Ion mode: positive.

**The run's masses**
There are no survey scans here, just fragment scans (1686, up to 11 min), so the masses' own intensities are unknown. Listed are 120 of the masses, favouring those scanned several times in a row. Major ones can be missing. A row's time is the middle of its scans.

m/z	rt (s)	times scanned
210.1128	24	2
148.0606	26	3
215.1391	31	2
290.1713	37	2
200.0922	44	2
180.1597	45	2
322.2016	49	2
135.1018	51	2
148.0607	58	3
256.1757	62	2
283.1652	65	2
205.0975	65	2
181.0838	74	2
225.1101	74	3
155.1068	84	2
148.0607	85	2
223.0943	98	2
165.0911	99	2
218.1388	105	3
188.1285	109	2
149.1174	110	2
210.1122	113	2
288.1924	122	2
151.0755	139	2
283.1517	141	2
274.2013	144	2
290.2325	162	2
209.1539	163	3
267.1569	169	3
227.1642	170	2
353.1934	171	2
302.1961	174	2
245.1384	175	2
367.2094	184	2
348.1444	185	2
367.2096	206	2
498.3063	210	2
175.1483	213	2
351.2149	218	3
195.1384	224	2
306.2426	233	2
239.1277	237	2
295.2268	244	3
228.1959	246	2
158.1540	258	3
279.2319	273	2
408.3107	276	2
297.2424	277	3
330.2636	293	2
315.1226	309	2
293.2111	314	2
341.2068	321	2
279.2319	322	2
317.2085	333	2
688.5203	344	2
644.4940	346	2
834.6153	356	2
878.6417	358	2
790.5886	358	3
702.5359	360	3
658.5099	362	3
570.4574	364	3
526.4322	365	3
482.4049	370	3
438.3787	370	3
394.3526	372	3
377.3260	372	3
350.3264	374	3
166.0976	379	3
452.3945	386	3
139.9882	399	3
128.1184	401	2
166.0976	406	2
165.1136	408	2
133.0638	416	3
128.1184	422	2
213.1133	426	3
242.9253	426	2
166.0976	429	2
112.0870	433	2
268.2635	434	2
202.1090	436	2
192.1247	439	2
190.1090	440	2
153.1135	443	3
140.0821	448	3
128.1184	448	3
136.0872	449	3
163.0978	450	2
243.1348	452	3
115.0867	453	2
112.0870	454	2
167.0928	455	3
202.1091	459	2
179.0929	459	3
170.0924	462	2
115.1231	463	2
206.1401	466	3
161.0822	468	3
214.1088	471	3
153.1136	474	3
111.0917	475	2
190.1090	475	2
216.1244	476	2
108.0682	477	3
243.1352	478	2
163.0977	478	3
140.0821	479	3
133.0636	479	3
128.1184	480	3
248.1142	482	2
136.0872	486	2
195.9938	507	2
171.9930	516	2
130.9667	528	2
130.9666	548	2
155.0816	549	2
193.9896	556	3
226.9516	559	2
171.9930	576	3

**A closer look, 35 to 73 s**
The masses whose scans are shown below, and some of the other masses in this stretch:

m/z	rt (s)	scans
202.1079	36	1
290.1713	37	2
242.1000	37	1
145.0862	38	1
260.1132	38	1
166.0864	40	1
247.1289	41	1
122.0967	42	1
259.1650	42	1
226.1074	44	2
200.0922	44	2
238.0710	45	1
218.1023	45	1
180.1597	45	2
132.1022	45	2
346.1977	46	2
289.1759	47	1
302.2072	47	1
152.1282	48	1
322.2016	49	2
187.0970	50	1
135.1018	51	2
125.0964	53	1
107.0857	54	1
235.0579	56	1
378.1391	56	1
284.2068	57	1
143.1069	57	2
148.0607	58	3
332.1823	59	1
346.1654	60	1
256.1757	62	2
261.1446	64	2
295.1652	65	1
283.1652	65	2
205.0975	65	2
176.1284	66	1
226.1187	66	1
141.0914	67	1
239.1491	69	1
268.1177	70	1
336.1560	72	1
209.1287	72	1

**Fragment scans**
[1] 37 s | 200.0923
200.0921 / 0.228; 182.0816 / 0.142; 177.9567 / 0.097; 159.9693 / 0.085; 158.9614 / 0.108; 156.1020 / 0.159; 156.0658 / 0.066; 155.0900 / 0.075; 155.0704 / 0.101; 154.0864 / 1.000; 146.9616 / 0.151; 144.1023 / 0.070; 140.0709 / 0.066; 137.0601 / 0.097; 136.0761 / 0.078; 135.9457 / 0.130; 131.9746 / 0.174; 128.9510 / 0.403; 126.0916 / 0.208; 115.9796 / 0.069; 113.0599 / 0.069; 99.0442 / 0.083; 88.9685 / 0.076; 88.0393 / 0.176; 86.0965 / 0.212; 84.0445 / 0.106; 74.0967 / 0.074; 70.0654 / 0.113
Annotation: Precursor loses H2O to 182.0816, CO2 to 156.1020, CH2O2 to 154.0864, C2H2O3 to 126.0916. Fragments: 182.0816 C9H12NO3+, 156.1020 C8H14NO2+, 154.0864 C8H12NO2+, 126.0916 C7H12NO+, 88.0393 C3H6NO2+, 86.0965 C5H12N+. Ion formula probably C9H14NO4+. Likely class: Carboxylic acids and derivatives.

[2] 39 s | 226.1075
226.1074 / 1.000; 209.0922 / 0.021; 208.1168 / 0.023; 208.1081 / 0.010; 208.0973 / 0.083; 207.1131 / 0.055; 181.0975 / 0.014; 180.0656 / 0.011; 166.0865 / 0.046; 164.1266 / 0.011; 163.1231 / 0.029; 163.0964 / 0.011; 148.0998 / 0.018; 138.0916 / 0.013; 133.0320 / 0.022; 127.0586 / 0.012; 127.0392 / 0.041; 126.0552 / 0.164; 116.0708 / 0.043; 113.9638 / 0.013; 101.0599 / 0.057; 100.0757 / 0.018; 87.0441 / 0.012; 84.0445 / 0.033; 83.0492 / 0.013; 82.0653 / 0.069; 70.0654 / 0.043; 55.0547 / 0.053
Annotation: Peaks explained: 208.0973 C11H14NO3+, 126.0552 C6H8NO2+, 82.0653 C5H8N+. C11H16NO4+; most likely C11H15NO4 as [M+H]+. No structure assigned.

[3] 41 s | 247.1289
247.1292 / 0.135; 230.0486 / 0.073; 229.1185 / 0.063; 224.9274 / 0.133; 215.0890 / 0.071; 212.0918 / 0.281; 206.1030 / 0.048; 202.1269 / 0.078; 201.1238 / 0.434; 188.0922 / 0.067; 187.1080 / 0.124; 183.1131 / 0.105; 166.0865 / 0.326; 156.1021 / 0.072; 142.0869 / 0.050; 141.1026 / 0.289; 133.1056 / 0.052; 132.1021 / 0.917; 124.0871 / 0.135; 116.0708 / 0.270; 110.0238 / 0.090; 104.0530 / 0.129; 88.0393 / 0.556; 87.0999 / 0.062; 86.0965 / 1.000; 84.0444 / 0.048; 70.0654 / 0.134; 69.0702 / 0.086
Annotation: Tentative: aspartylleucine (C10H18N2O5, [M+H]+), CC(C)CC(NC(=O)C(N)CC(=O)O)C(=O)O, or a close isomer. Belongs to Organic acids and derivatives > Carboxylic acids and derivatives.

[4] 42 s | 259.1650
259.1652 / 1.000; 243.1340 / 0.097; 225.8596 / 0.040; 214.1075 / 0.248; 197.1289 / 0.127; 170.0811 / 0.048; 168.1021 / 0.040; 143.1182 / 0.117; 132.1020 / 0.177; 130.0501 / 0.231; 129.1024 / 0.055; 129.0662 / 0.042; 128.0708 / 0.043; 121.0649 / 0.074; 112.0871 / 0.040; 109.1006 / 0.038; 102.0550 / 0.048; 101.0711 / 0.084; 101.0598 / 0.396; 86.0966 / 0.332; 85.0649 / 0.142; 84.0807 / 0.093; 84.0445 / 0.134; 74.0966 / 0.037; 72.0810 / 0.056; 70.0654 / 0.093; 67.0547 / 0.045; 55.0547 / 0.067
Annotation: Precursor loses C2H7N to 214.1075, C3H9NO2 to 168.1021. Peaks explained: 214.1075 C10H16NO4+, 132.1020 C6H14NO2+, 130.0501 C5H8NO3+, 101.0598 C5H9O2+, 86.0966 C5H12N+, 85.0649 C5H9O+. C12H23N2O4+; most likely C12H22N2O4 as [M+H]+. No structure assigned. Likely class: Carboxylic acids and derivatives.

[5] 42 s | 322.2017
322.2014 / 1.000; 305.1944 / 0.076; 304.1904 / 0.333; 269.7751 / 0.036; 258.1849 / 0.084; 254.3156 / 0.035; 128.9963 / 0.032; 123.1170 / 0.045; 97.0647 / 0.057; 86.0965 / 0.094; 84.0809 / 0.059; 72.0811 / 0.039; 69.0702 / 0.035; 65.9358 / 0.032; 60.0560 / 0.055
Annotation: Fragment formulas: 304.1904 C18H26NO3+, 258.1849 C17H24NO+, 86.0965 C5H12N+. Composition C18H28NO4+; not identified further.

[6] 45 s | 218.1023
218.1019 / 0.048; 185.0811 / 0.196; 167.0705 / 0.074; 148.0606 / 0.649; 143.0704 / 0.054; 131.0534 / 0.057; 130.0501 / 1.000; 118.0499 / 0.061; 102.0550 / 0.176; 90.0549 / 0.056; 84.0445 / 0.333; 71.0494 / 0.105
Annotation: Fragments: 148.0606 C5H10NO4+, 130.0501 C5H8NO3+, 118.0499 C4H8NO3+, 102.0550 C4H8NO2+, 84.0445 C4H6NO+, 71.0494 C4H7O+. C9H16NO5+; most likely C9H15NO5 as [M+H]+. No structure assigned. Likely class: Carboxylic acids and derivatives.
Candidates for C9H15NO5 [M+H]+, with the chance of each:
0.42 2-(butanoylamino)pentanedioic acid, CCCC(=O)NC(CCC(=O)O)C(=O)O
0.58 none of these

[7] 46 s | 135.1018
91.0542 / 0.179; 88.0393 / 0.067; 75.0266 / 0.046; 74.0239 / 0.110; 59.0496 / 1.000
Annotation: C6H15O3+; most likely C6H14O3 as [M+H]+. No structure assigned. Likely class: Organooxygen compounds.

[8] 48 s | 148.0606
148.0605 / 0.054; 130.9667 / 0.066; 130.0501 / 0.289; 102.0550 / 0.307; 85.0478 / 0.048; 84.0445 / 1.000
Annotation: Losses: H2O (water) to 130.0501, CH2O2 (formic acid (or H2O + CO)) to 102.0550. [M+H]+, C5H9NO4, OC(=O)CCC(N)C(=O)O, glutamic acid [level 2]. Class: Organic acids and derivatives > Carboxylic acids and derivatives.

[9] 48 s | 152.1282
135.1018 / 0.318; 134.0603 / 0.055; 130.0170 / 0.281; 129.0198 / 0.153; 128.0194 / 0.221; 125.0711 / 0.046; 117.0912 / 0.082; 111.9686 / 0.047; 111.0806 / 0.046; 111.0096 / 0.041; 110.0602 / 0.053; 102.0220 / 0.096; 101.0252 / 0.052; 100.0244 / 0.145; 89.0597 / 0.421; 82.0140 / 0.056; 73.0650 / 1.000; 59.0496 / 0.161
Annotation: Comes out with scan 7, and together they fit one molecule, C6H14O3, as [M+H]+ there and [M+NH4]+ here. Precursor loses NH3 to 135.1018. Tentatively 2-(2-Ethoxyethoxy)ethanol, CCOCCOCCO (C6H14O3, [M+NH4]+). Likely class: Organooxygen compounds.
Candidates for C6H14O3 [M+NH4]+, with the chance of each:
0.69 2-(2-Ethoxyethoxy)ethanol, CCOCCOCCO
0.31 none of these

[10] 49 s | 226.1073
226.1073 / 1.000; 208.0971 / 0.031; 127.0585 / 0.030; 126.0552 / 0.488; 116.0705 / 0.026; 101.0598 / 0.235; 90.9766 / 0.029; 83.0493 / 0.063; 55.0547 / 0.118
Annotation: Fragment formulas: 208.0971 C11H14NO3+, 126.0552 C6H8NO2+, 116.0705 C5H10NO2+, 101.0598 C5H9O2+, 83.0493 C5H7O+, 55.0547 C4H7+. Ion formula probably C11H16NO4+.
Candidates for C11H15NO4 [M+H]+, with the chance of each:
0.35 5-(3-hydroxy-2-methyl-4-oxo-1-pyridinyl)pentanoic acid, Cc1c(O)c(=O)ccn1CCCCC(=O)O
0.65 none of these

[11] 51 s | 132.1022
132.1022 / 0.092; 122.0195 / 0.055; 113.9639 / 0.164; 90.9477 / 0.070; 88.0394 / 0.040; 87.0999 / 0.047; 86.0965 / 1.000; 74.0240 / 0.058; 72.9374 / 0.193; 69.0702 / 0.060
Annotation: Assigned product ions: 88.0394 C3H6NO2+, 86.0965 C5H12N+, 74.0240 C2H4NO2+, 69.0702 C5H9+. C6H14NO2+; most likely C6H13NO2 as [M+H]+. No structure assigned. Likely class: Carboxylic acids and derivatives.
Candidates for C6H13NO2 [M+H]+, with the chance of each:
0.23 Leucine, CC(C)CC(N)C(=O)O
0.12 Isoleucine, CCC(C)C(N)C(=O)O
0.05 Norleucine, CCCCC(N)C(=O)O
0.60 none of these

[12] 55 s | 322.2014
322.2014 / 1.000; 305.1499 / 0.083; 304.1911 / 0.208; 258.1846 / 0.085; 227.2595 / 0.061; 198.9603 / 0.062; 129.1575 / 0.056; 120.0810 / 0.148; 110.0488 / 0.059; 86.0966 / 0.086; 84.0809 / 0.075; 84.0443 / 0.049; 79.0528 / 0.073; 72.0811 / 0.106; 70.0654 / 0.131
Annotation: Composition C18H28NO4+; not identified further.

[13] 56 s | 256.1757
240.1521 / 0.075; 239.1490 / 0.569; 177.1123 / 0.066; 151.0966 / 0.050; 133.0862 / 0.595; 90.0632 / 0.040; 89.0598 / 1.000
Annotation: Assigned product ions: 239.1490 C10H23O6+, 177.1123 C8H17O4+, 151.0966 C6H15O4+, 133.0862 C6H13O3+, 89.0598 C4H9O2+. Best structure, with high confidence: pentaethylene glycol, OCCOCCOCCOCCOCCO (C10H22O6, [M+NH4]+). Likely class: Organooxygen compounds.
Candidates for C10H22O6 [M+NH4]+, with the chance of each:
0.91 pentaethylene glycol, OCCOCCOCCOCCOCCO
0.09 none of these

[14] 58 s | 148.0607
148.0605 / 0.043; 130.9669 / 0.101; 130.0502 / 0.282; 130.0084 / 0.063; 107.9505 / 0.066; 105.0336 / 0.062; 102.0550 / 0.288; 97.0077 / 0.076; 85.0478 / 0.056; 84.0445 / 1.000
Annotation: Assigned ions: 130.0502 C5H8NO3+, 102.0550 C4H8NO2+, 84.0445 C4H6NO+. Best structure, with high confidence: glutamic acid, NC(CCC(=O)O)C(=O)O (C5H9NO4, [M+H]+). Likely class: Carboxylic acids and derivatives.
Candidates for C5H9NO4 [M+H]+, with the chance of each:
0.92 glutamic acid, NC(CCC(=O)O)C(=O)O
0.08 none of these

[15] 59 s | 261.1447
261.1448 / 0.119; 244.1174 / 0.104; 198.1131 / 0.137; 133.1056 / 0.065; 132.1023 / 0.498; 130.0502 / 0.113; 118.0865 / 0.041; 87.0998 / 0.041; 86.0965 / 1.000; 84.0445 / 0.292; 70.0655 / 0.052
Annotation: C11H20N2O5, seen as [M+H]+. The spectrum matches gamma-Glutamylleucine, CC(C)CC(NC(=O)CCC(N)C(=O)O)C(=O)O (MSI level 2). No standard was run, so an isomer is possible. Class: Organic acids and derivatives / Carboxylic acids and derivatives.

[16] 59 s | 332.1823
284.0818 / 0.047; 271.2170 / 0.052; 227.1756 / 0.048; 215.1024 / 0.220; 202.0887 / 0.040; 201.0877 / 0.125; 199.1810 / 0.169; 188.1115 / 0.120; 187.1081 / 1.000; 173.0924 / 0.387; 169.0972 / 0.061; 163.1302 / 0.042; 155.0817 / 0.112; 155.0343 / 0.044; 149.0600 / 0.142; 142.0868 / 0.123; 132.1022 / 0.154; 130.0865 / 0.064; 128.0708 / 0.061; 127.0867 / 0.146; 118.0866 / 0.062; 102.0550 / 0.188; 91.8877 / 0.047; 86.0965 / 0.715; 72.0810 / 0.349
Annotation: Peaks explained: 187.1081 C8H15N2O3+, 173.0924 C7H13N2O3+, 86.0965 C5H12N+, 72.0810 C4H10N+. C14H26N3O6+; most likely C14H25N3O6 as [M+H]+. No structure assigned.
Candidates for C14H25N3O6 [M+H]+, with the chance of each:
0.15 Asp-Val-Val, CC(C)C(NC(=O)C(NC(=O)C(N)CC(=O)O)C(C)C)C(=O)O
0.85 none of these

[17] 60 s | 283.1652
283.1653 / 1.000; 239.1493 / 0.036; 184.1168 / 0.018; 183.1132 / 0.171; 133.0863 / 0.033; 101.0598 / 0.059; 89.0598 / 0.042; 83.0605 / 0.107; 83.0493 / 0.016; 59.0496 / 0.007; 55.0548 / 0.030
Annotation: Ion formula probably C14H23N2O4+. Another ion of the same compound would help confirm this.

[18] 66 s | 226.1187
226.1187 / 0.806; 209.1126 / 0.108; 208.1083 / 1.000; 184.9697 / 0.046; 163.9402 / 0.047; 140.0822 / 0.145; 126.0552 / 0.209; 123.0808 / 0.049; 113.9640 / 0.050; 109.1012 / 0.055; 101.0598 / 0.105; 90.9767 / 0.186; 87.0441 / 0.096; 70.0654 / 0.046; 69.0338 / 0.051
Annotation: Assigned ions: 208.1083 C10H14N3O2+, 140.0822 C6H10N3O+, 126.0552 C6H8NO2+, 101.0598 C5H9O2+. C10H16N3O3+; most likely C10H15N3O3 as [M+H]+. No structure assigned.
Candidates for C10H15N3O3 [M+H]+, with the chance of each:
0.07 O=C(O)CCCn1nc2n(c1=O)CCCC2
0.07 4-[(4-methoxy-6-methylpyrimidin-2-yl)amino]butanoic acid, COc1cc(C)nc(NCCCC(=O)O)n1
0.86 none of these

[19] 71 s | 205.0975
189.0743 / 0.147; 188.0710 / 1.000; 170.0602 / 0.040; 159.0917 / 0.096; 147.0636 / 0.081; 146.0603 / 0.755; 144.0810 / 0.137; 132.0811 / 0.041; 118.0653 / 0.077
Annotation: The precursor loses H3N (ammonia) to 188.0710. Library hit: Tryptophan; C11H12N2O2; [M+H]+; c1ccc2c(CC(N)C(=O)O)c[nH]c2c1. Ambiguous: O=C(O)CNCc1c[nH]c2ccccc12 fits too. Belongs to Organoheterocyclic compounds / Indoles and derivatives.

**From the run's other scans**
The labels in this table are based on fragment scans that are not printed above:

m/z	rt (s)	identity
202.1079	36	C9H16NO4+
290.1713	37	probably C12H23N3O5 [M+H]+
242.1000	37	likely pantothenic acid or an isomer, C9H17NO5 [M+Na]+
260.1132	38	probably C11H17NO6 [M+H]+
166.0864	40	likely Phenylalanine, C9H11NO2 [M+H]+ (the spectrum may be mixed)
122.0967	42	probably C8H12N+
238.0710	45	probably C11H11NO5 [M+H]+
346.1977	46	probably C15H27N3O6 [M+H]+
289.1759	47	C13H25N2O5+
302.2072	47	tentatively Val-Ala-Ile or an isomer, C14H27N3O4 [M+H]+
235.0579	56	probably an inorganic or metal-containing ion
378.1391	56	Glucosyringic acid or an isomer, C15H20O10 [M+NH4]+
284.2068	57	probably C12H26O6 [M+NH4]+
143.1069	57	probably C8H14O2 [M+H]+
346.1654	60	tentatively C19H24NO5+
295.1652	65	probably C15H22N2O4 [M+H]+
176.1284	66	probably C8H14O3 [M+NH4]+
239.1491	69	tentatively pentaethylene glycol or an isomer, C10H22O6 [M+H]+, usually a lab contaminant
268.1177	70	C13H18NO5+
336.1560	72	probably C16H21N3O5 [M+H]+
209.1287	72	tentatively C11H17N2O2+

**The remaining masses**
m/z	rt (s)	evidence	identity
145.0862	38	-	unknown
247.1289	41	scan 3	tentatively aspartylleucine or an isomer, C10H18N2O5 [M+H]+
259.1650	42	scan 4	probably C12H22N2O4 [M+H]+
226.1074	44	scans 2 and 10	probably C11H15NO4 [M+H]+
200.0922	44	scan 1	tentatively C9H14NO4+
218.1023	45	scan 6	probably C9H15NO5 [M+H]+
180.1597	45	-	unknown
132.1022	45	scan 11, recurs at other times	probably C6H13NO2 [M+H]+ (perhaps background, or a peak's tail)
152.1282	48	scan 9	tentatively 2-(2-Ethoxyethoxy)ethanol, C6H14O3 [M+NH4]+, usually a lab contaminant
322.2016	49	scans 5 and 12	C18H28NO4+
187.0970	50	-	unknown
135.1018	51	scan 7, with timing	probably [M+H]+ of the molecule that gives 152.1282 (tentatively 2-(2-Ethoxyethoxy)ethanol), usually a lab contaminant
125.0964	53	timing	probably [M+H-H2O]+ of the molecule that gives 143.1069 (C8H14O2)
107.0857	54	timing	probably [M+H-2H2O]+ of the molecule that gives 143.1069 (C8H14O2)
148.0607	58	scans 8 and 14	putatively glutamic acid, C5H9NO4 [M+H]+
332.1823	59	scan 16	probably C14H25N3O6 [M+H]+
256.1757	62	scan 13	pentaethylene glycol, C10H22O6 [M+NH4]+, usually a lab contaminant
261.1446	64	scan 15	putatively gamma-Glutamylleucine or an isomer, C11H20N2O5 [M+H]+
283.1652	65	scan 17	tentatively C14H23N2O4+
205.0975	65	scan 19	putatively Tryptophan or an isomer, C11H12N2O2 [M+H]+
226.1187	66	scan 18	probably C10H15N3O3 [M+H]+
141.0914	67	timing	probably [M+H-H2O]+ of the molecule that gives 176.1284 (C8H14O3)

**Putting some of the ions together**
- At 48 s, 2 masses probably come from one molecule, tentatively 2-(2-Ethoxyethoxy)ethanol (C6H14O3), usually a lab contaminant: 152.1282 [M+NH4]+ and 135.1018 [M+H]+.
- At 57 s, 3 masses probably come from one molecule, C8H14O2: 143.1069 [M+H]+, 125.0964 [M+H-H2O]+ and 107.0857 [M+H-2H2O]+.
- At 66 s, 2 masses probably come from one molecule, C8H14O3: 176.1284 [M+NH4]+ and 141.0914 [M+H-H2O]+.